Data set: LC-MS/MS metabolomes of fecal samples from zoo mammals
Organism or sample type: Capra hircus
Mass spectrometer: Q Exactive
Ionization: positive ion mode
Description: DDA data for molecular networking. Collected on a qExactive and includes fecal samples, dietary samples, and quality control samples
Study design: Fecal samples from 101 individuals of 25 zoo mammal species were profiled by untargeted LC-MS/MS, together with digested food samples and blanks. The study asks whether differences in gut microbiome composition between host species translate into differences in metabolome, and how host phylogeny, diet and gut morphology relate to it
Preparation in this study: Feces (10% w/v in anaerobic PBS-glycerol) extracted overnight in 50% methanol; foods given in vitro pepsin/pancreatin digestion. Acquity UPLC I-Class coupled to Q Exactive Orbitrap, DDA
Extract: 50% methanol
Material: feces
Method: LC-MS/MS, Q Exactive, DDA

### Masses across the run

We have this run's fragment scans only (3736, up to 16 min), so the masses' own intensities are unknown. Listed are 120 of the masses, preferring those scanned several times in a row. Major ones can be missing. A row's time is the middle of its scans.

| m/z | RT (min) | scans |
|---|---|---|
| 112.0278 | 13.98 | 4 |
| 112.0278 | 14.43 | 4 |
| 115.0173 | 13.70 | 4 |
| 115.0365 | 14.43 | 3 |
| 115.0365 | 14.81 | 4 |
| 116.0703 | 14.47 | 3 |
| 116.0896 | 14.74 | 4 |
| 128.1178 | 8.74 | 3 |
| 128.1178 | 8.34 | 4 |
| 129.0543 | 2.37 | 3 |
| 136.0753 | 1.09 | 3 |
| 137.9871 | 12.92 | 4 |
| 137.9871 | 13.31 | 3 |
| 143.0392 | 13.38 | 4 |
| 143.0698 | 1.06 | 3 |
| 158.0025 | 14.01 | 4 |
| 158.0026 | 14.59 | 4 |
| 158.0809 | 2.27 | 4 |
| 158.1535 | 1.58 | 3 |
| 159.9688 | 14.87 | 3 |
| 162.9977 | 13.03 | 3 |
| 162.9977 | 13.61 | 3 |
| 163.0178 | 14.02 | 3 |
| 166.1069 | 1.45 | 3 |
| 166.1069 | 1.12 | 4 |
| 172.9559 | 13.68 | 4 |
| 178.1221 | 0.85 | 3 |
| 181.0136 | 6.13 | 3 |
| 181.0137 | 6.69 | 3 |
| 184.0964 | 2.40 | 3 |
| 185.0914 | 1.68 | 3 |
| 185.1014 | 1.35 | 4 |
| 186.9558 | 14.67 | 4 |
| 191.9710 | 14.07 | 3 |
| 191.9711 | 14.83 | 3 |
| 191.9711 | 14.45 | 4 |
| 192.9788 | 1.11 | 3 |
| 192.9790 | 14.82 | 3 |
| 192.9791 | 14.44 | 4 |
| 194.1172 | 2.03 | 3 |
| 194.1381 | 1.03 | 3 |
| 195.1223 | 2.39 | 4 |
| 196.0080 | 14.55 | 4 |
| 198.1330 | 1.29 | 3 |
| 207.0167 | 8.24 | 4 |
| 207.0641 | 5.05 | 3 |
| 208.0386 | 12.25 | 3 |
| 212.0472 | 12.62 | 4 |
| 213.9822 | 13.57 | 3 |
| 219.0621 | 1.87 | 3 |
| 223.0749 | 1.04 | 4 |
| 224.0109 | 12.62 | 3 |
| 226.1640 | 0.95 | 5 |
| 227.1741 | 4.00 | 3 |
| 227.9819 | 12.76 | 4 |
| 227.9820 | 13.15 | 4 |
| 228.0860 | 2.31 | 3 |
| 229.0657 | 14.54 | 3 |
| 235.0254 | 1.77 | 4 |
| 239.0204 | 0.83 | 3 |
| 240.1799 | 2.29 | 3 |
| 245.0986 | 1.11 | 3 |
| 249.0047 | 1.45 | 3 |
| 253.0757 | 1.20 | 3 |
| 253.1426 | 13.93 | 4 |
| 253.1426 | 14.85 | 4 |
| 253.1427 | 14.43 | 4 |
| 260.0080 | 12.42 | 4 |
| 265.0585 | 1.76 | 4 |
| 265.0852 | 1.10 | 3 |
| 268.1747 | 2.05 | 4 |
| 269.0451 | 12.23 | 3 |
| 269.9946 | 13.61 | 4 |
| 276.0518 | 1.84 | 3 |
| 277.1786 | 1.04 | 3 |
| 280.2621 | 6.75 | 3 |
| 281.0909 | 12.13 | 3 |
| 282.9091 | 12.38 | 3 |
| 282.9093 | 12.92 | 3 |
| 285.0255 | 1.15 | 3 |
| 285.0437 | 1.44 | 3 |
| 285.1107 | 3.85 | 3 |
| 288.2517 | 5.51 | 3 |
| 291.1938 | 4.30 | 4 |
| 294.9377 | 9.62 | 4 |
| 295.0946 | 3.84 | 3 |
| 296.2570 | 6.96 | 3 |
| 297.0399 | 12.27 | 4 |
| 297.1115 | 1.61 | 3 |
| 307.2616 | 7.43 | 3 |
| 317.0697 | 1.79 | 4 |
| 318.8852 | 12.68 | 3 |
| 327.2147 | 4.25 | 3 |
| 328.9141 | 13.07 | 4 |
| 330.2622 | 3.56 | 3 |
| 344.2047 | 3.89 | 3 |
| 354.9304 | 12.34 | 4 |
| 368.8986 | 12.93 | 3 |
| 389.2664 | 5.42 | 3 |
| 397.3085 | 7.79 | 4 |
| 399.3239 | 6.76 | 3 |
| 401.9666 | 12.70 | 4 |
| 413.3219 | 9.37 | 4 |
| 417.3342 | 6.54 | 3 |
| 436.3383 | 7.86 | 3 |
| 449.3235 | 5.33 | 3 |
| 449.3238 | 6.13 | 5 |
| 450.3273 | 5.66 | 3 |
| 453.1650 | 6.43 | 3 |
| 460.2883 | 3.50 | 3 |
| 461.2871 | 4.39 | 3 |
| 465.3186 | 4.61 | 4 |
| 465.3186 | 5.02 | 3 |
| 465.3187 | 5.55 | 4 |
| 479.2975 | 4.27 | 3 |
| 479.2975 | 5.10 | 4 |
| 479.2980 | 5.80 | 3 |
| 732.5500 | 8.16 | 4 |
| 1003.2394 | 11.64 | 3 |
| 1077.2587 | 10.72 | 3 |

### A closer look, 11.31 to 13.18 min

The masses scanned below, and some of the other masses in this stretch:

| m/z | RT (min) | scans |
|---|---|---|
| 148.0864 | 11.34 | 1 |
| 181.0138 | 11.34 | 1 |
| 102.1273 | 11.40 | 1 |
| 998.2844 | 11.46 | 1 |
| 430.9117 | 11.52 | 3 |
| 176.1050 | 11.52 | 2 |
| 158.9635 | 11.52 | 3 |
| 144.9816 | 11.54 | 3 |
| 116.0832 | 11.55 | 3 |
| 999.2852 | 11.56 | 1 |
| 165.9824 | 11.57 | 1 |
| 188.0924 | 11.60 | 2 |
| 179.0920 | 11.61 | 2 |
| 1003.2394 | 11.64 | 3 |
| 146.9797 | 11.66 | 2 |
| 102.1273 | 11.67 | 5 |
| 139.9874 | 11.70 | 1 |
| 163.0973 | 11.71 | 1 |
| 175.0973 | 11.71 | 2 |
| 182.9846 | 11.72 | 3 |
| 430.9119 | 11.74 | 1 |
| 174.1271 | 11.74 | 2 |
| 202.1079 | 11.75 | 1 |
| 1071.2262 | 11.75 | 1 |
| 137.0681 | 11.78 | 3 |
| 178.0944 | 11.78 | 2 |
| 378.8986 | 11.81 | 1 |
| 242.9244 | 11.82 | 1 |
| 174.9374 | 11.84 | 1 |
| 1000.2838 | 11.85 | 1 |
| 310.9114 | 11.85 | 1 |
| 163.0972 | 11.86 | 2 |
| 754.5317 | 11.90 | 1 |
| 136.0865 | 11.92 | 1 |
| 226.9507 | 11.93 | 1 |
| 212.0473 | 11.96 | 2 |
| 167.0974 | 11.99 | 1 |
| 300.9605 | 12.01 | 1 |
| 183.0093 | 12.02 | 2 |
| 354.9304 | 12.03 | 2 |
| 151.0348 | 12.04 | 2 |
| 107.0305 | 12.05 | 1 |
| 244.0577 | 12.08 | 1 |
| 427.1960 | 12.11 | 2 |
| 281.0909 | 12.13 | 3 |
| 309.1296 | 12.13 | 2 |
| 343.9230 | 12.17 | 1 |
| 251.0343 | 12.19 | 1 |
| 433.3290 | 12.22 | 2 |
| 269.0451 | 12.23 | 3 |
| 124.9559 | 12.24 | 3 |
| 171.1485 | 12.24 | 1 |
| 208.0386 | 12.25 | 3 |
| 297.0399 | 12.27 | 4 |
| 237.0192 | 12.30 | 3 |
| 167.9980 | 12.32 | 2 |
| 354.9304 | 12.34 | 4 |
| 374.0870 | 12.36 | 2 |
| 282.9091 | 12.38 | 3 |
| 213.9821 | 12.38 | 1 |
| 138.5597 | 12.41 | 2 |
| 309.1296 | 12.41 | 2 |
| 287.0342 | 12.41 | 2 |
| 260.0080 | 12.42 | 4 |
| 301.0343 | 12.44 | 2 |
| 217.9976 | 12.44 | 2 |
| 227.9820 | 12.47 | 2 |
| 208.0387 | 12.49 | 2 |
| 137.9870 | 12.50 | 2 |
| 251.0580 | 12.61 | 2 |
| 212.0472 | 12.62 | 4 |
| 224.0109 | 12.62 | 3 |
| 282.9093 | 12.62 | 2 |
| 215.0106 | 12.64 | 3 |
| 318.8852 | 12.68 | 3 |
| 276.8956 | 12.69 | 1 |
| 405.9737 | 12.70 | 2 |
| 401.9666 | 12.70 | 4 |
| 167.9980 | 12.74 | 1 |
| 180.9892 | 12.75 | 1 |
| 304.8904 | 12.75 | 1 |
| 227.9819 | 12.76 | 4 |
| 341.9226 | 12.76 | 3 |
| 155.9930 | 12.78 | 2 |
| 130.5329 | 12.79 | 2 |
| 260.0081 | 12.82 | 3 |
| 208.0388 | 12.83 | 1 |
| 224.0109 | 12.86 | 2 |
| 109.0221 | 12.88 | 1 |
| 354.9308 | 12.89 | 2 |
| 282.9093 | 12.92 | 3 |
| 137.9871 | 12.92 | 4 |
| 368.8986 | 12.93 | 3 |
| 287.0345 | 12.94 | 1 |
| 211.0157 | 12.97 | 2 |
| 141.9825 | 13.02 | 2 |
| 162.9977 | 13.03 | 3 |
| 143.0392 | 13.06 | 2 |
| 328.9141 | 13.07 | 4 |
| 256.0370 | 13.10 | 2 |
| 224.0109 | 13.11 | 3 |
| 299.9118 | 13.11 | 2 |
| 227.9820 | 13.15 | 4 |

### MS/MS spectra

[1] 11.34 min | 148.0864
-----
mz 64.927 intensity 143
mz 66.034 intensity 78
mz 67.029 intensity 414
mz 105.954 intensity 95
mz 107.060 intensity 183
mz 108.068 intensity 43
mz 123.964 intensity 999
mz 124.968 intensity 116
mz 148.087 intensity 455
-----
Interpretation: Ion formula probably C8H10N3+. Much of the strong signal is not assigned to this ion.

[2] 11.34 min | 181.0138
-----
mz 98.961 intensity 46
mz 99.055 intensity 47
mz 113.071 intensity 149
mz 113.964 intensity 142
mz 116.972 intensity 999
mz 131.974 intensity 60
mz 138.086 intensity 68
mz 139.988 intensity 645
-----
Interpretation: Reads as inorganic or metal-containing ion.

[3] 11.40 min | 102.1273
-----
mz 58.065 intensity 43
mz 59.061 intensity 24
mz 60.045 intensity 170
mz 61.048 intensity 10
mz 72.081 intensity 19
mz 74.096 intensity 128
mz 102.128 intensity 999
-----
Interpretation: Composition C6H16N+; not identified further.

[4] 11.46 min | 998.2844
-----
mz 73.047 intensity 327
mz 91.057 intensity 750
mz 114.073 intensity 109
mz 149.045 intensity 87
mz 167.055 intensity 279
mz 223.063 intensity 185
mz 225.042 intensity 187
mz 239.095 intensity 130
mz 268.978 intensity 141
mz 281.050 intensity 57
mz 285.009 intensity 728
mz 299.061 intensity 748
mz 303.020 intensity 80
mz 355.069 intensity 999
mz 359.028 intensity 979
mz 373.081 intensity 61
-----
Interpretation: Reads as siloxane background ion.

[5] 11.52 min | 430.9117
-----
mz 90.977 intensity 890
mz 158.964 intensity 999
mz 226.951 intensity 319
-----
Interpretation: Reads as salt cluster ion.

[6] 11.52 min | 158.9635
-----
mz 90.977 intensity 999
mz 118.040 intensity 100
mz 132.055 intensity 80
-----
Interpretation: Reads as salt cluster ion. This scan alone may not settle the call.

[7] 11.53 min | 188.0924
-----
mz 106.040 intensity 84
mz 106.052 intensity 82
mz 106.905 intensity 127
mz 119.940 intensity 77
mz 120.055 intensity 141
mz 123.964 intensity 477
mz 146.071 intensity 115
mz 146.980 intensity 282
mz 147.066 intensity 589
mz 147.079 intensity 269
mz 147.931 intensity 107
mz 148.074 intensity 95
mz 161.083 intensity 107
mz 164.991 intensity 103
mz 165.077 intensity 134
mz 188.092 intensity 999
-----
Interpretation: Composition C9H10N5+; not identified further. This scan alone may not settle the call.
Peaks: m/z 106.040 C5H4N3+; m/z 106.052 C6H6N2+•; m/z 120.055 C6H6N3+; m/z 146.071 C8H8N3+; m/z 147.066 C7H7N4+; m/z 147.079 C8H9N3+•; m/z 148.074 C7H8N4+•; m/z 161.083 C8H9N4+; m/z 188.092 C9H10N5+ (precursor)

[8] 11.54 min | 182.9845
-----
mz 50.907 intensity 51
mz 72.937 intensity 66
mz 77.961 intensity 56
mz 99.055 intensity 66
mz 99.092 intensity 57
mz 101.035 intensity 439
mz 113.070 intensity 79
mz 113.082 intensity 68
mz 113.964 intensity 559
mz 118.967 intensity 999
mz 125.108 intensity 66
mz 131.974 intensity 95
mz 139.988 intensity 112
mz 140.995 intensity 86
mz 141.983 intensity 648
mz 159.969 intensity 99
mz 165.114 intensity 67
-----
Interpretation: Reads as inorganic or metal-containing ion.

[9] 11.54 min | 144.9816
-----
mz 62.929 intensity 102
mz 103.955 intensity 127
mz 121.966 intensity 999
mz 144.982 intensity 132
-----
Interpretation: Reads as inorganic or metal-containing ion.

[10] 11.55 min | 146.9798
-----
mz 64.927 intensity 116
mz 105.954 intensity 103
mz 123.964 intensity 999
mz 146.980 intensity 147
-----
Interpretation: Reads as magnesium adduct ion (MgC2H4N2O2Cl+).

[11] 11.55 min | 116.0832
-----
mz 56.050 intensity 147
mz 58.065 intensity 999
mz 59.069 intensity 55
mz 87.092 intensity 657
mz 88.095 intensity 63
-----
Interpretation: By mass alone: 58.065 C3H8N+, 56.050 C3H6N+. No confident formula. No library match.

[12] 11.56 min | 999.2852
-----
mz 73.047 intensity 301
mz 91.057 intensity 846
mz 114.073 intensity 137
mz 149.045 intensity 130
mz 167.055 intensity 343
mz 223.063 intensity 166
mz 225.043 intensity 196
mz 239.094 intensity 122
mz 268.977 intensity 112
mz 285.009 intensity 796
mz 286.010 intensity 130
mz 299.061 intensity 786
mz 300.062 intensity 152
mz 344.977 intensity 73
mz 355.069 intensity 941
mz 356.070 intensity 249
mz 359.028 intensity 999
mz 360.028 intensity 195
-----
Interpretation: Reads as siloxane background ion.

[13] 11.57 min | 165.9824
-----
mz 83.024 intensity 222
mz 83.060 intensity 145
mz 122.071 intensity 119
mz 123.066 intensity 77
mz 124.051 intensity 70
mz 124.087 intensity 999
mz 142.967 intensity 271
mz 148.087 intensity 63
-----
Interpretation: No confident formula. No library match.

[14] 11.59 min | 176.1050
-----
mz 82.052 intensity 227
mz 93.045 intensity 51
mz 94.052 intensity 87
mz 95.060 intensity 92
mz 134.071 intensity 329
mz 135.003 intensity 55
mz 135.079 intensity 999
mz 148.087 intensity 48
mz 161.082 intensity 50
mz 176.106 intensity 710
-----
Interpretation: By mass alone: 134.071 C7H8N3+. No confident formula. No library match.

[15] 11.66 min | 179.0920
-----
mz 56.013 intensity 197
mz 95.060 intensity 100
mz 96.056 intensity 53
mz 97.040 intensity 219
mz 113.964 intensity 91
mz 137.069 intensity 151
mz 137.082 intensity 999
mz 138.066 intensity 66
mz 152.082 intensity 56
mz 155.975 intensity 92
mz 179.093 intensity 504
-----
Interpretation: Ion formula probably C8H11N4O+.
Peaks: m/z 56.013 C2H2NO+; m/z 95.060 C5H7N2+; m/z 96.056 C4H6N3+; m/z 97.040 C4H5N2O+; m/z 137.082 C6H9N4+; m/z 138.066 C6H8N3O+; m/z 152.082 C7H10N3O+; m/z 179.093 C8H11N4O+ (precursor)

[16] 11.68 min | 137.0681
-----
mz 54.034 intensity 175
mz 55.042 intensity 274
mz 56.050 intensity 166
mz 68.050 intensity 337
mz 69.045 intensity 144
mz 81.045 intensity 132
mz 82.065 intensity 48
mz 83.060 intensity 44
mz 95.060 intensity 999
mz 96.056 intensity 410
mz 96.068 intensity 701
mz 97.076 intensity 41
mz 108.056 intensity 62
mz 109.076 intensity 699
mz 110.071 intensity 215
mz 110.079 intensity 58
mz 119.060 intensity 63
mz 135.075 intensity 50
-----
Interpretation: By mass alone: 108.056 C5H6N3+, 96.056 C4H6N3+, 95.060 C5H7N2+, 81.045 C4H5N2+, 69.045 C3H5N2+, 68.050 C4H6N+, 56.050 C3H6N+, 54.034 C3H4N+. No confident formula. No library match.

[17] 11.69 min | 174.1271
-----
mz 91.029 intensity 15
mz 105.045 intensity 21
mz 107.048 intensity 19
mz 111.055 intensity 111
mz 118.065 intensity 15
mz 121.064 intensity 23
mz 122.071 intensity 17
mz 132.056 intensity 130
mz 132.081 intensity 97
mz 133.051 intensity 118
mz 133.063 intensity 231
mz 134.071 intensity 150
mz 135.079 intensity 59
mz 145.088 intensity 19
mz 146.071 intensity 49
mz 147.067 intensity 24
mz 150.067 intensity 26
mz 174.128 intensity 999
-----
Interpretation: Composition C12H16N+; not identified further. This scan alone may not settle the call.

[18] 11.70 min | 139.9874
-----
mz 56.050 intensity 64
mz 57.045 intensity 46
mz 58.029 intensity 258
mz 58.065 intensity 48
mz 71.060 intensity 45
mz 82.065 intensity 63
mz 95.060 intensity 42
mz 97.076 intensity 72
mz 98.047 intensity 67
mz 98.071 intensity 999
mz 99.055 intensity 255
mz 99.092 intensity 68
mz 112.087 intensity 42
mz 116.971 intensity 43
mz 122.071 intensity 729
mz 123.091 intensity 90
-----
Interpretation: No confident formula. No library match.

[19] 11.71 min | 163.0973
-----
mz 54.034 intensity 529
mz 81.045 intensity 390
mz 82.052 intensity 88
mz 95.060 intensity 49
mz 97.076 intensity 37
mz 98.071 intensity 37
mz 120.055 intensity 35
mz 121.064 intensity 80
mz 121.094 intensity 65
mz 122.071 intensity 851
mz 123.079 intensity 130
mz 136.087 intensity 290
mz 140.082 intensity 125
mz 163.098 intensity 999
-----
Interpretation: Composition C8H11N4+; not identified further.
Peaks: m/z 54.034 C3H4N+; m/z 81.045 C4H5N2+; m/z 95.060 C5H7N2+; m/z 97.076 C5H9N2+; m/z 98.071 C4H8N3+; m/z 120.055 C6H6N3+; m/z 122.071 C6H8N3+; m/z 123.079 C6H9N3+•; m/z 136.087 C7H10N3+; m/z 163.098 C8H11N4+ (precursor)

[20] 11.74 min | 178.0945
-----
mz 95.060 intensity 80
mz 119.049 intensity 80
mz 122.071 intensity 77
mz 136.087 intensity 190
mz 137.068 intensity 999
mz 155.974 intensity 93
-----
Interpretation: Ion formula probably C7H13N3NaO+. This scan alone may not settle the call.
Peaks: m/z 95.060 C5H7N2+; m/z 122.071 C6H8N3+; m/z 136.087 C7H10N3+; m/z 137.068 C5H10N2NaO+

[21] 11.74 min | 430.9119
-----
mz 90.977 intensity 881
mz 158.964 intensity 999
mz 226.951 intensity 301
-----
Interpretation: Reads as salt cluster ion.

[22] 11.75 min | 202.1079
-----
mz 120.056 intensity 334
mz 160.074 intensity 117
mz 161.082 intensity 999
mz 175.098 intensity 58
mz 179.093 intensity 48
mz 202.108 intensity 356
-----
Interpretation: Composition C10H12N5+; not identified further.
Peaks: m/z 120.056 C6H6N3+; m/z 160.074 C8H8N4+•; m/z 161.082 C8H9N4+; m/z 175.098 C9H11N4+; m/z 202.108 C10H12N5+ (precursor)

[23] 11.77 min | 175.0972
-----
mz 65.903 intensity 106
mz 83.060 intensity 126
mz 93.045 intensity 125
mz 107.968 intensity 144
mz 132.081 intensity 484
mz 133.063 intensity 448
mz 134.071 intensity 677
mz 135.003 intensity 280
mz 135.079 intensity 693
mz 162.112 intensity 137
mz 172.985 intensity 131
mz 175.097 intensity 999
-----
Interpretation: Composition C9H11N4+; not identified further.
Peaks: m/z 83.060 C4H7N2+; m/z 93.045 C5H5N2+; m/z 133.063 C7H7N3+•; m/z 134.071 C7H8N3+; m/z 135.079 C7H9N3+•; m/z 175.097 C9H11N4+ (precursor)

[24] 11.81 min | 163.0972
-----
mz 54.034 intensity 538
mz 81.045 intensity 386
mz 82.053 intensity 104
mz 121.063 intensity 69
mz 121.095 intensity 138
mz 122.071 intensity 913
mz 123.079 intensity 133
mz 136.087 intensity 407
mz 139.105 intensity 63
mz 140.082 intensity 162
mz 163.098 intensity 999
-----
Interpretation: Composition C8H11N4+; not identified further.
Peaks: m/z 54.034 C3H4N+; m/z 81.045 C4H5N2+; m/z 122.071 C6H8N3+; m/z 123.079 C6H9N3+•; m/z 136.087 C7H10N3+; m/z 163.098 C8H11N4+ (precursor)

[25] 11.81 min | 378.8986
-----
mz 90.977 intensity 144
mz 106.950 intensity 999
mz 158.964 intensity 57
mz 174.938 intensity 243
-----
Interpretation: Reads as inorganic or metal-containing ion.

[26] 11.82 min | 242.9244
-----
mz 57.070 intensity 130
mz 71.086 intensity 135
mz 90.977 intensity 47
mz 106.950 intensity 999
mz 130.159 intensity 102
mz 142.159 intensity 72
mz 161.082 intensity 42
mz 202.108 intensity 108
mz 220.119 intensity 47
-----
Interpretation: Reads as salt cluster ion (C3HO4F3Na2K+).

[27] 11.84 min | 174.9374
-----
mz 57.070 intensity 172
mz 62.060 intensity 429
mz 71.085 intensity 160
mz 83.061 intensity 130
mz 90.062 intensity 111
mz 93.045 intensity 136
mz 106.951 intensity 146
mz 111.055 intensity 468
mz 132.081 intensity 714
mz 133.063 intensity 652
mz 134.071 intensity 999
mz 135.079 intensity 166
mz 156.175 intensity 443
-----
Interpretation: No confident formula. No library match.

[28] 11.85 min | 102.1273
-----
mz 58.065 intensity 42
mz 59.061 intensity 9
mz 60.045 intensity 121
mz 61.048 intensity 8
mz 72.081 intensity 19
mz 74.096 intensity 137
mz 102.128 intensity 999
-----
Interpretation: Likely Triethylamine, CCN(CC)CC (C6H15N, [M+H]+). Likely class: Organonitrogen compounds.
Ranked candidates for C6H15N [M+H]+: Triethylamine, CCN(CC)CC, p=0.82; none of these, p=0.18
Peaks: m/z 58.065 C3H8N+; m/z 72.081 C4H10N+; m/z 74.096 C4H12N+; m/z 102.128 C6H16N+ (precursor)

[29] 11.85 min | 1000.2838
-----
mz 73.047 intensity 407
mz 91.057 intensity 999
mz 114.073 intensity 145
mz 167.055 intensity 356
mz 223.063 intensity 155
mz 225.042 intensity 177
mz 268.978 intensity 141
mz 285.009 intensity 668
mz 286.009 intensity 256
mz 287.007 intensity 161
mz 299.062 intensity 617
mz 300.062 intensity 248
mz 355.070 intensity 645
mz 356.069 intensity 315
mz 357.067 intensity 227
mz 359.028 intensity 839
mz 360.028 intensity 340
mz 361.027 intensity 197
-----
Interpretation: Reads as siloxane background ion.

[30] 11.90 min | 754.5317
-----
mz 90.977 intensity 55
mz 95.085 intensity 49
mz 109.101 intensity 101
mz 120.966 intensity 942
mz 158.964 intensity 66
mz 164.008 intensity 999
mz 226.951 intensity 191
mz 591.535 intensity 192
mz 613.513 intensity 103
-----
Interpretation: C40H78NNaO8P+; most likely C40H78NO8P as [M+Na]+. No structure assigned. Likely class: Glycerophospholipids.
Peaks: m/z 95.085 C7H11+; m/z 109.101 C8H13+; m/z 164.008 C2H8NNaO4P+; m/z 591.535 C38H71O4+

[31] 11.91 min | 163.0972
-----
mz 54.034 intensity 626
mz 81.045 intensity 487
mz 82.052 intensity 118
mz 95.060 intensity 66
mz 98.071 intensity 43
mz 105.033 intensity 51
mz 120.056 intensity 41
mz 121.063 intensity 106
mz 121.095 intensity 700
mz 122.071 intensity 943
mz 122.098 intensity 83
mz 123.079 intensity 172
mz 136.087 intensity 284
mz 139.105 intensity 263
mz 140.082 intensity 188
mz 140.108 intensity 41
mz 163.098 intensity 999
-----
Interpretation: Composition C8H11N4+; not identified further.
Peaks: m/z 54.034 C3H4N+; m/z 81.045 C4H5N2+; m/z 95.060 C5H7N2+; m/z 98.071 C4H8N3+; m/z 120.056 C6H6N3+; m/z 121.063 C6H7N3+•; m/z 122.071 C6H8N3+; m/z 123.079 C6H9N3+•; m/z 136.087 C7H10N3+; m/z 163.098 C8H11N4+ (precursor)

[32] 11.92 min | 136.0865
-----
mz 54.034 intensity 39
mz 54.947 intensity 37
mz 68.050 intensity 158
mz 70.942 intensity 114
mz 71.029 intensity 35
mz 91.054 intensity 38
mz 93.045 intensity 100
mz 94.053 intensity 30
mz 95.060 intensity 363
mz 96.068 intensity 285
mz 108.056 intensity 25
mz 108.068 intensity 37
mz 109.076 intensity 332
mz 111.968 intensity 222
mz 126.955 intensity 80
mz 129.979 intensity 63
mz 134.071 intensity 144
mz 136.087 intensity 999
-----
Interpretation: Composition C7H10N3+; not identified further.
Peaks: m/z 54.034 C3H4N+; m/z 68.050 C4H6N+; m/z 93.045 C5H5N2+; m/z 95.060 C5H7N2+; m/z 108.056 C5H6N3+; m/z 108.068 C6H8N2+•; m/z 109.076 C6H9N2+; m/z 136.087 C7H10N3+ (precursor)

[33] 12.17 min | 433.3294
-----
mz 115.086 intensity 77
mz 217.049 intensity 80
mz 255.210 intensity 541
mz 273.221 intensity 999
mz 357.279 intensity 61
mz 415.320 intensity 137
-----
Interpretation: Composition C27H45O4+; not identified further.
Peaks: m/z 255.210 C19H27+; m/z 273.221 C19H29O+; m/z 357.279 C24H37O2+; m/z 415.320 C27H43O3+

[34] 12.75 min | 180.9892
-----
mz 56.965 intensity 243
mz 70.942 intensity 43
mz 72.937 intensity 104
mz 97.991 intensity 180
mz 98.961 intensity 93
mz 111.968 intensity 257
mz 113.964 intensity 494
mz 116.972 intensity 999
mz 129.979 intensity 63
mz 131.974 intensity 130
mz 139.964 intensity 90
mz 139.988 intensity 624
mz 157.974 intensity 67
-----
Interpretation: Reads as inorganic or metal-containing ion.

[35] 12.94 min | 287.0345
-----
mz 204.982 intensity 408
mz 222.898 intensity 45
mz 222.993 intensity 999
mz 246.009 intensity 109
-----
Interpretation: Tentative formulas, best first: C9H12N4O3PS+ 0.18. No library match.

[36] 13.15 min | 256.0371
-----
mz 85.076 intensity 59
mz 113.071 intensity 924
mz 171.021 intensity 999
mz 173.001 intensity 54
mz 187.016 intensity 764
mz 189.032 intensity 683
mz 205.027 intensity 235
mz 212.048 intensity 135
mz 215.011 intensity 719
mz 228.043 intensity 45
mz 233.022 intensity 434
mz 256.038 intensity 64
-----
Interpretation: Level 4: C9H10N3O4S+.
Peaks: m/z 171.021 C6H7N2O2S+; m/z 173.001 C5H5N2O3S+; m/z 187.016 C6H7N2O3S+; m/z 189.032 C6H9N2O3S+; m/z 212.048 C8H10N3O2S+; m/z 215.011 C7H7N2O4S+; m/z 228.043 C8H10N3O3S+; m/z 256.038 C9H10N3O4S+ (precursor)

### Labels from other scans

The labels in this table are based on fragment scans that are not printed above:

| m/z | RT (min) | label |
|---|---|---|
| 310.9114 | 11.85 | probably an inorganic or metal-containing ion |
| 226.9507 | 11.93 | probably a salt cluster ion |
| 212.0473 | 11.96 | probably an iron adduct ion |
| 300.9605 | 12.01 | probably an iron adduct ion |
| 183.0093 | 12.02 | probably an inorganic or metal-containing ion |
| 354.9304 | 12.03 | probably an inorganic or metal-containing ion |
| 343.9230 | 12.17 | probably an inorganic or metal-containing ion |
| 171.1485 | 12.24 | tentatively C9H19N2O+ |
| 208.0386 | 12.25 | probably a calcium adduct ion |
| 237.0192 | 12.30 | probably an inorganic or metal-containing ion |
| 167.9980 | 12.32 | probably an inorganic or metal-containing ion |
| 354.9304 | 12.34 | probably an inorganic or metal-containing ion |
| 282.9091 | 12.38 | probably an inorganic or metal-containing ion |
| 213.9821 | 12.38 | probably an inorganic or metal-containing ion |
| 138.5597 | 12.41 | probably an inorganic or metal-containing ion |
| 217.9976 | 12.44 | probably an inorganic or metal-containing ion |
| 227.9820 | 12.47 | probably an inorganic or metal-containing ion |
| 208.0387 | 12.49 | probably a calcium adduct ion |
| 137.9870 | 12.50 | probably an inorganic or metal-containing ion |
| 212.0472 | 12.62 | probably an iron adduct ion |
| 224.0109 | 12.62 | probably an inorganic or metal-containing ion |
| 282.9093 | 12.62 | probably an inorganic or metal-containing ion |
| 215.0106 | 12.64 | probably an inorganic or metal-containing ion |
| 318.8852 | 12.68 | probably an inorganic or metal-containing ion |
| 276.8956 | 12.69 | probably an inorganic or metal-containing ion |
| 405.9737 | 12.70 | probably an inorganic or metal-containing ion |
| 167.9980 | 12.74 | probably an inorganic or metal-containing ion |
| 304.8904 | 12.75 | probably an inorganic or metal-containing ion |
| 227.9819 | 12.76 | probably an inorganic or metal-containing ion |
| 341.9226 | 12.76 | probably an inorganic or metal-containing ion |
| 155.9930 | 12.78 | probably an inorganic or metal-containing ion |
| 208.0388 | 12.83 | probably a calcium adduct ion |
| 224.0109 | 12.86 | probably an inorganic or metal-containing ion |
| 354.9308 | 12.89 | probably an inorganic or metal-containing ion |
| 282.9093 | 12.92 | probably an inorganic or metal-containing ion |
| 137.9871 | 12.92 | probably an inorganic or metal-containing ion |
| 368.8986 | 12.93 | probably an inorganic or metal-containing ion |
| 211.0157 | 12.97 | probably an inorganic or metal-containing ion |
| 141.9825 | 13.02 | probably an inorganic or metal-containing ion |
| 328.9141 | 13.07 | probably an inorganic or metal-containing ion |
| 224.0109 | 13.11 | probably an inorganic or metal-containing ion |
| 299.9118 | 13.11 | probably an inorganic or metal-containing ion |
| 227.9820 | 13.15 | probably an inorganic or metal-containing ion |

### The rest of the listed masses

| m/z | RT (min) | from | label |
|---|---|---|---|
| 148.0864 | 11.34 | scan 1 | tentatively C8H10N3+ (the spectrum may be mixed) |
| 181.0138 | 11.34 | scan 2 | probably an inorganic or metal-containing ion |
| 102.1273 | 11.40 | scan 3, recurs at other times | probably C6H16N+ (perhaps background, or a peak's tail) |
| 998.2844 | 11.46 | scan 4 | probably a siloxane background ion |
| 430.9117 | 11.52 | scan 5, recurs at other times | probably a salt cluster ion (perhaps background, or a peak's tail) |
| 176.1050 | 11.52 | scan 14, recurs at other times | unlabelled (perhaps background, or a peak's tail) |
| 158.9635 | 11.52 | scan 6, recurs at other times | probably a salt cluster ion (perhaps background, or a peak's tail) |
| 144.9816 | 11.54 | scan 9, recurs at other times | probably an inorganic or metal-containing ion (perhaps background, or a peak's tail) |
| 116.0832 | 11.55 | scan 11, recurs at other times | unlabelled (perhaps background, or a peak's tail) |
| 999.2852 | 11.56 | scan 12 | probably a siloxane background ion |
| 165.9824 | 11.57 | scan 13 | unlabelled |
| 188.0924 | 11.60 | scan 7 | probably C9H10N5+ |
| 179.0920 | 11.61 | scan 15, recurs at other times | tentatively C8H11N4O+ (perhaps background, or a peak's tail) |
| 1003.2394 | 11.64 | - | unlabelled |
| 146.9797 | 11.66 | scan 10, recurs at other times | probably a magnesium adduct ion (perhaps background, or a peak's tail) |
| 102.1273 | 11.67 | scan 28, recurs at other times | likely Triethylamine, C6H15N [M+H]+, usually a lab contaminant (perhaps background, or a peak's tail) |
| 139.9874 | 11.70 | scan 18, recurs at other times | unlabelled (perhaps background, or a peak's tail) |
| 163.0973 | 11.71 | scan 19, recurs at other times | C8H11N4+ (perhaps background, or a peak's tail) |
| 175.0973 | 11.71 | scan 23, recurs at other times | C9H11N4+ (perhaps background, or a peak's tail) |
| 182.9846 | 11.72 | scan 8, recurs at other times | probably an inorganic or metal-containing ion (perhaps background, or a peak's tail) |
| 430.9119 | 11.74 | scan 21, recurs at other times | probably a salt cluster ion (perhaps background, or a peak's tail) |
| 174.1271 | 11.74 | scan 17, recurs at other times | probably C12H16N+ (perhaps background, or a peak's tail) |
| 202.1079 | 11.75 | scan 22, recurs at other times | C10H12N5+ (perhaps background, or a peak's tail) |
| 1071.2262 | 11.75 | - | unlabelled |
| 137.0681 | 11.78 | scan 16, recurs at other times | unlabelled (perhaps background, or a peak's tail) |
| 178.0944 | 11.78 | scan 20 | tentatively C7H13N3NaO+ |
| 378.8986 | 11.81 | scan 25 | probably an inorganic or metal-containing ion |
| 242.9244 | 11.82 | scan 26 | probably a salt cluster ion |
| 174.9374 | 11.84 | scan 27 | unlabelled |
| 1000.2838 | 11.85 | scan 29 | probably a siloxane background ion |
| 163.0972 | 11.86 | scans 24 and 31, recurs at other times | C8H11N4+ (perhaps background, or a peak's tail) |
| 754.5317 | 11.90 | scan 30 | probably C40H78NO8P [M+Na]+ |
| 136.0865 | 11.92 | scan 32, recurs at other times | C7H10N3+ (perhaps background, or a peak's tail) |
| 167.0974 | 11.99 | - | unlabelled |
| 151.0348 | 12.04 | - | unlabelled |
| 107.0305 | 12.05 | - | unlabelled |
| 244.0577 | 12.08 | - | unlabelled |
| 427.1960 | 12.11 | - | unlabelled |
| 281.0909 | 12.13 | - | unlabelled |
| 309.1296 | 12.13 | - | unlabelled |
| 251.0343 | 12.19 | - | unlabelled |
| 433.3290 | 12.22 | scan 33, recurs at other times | C27H45O4+ (perhaps background, or a peak's tail) |
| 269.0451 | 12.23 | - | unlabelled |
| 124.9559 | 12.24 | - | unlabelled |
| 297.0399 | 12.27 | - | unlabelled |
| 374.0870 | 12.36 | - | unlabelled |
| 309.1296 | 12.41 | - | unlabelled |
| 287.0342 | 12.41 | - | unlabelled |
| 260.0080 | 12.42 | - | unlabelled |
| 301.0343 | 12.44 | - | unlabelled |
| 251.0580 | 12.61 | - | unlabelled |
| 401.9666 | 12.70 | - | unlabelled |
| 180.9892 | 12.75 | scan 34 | probably an inorganic or metal-containing ion |
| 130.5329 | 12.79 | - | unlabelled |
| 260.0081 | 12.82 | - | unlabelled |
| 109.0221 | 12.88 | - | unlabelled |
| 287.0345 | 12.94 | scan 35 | unlabelled |
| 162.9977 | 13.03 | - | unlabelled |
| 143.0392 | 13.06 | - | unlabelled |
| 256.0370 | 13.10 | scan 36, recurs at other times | C9H10N3O4S+ (perhaps background, or a peak's tail) |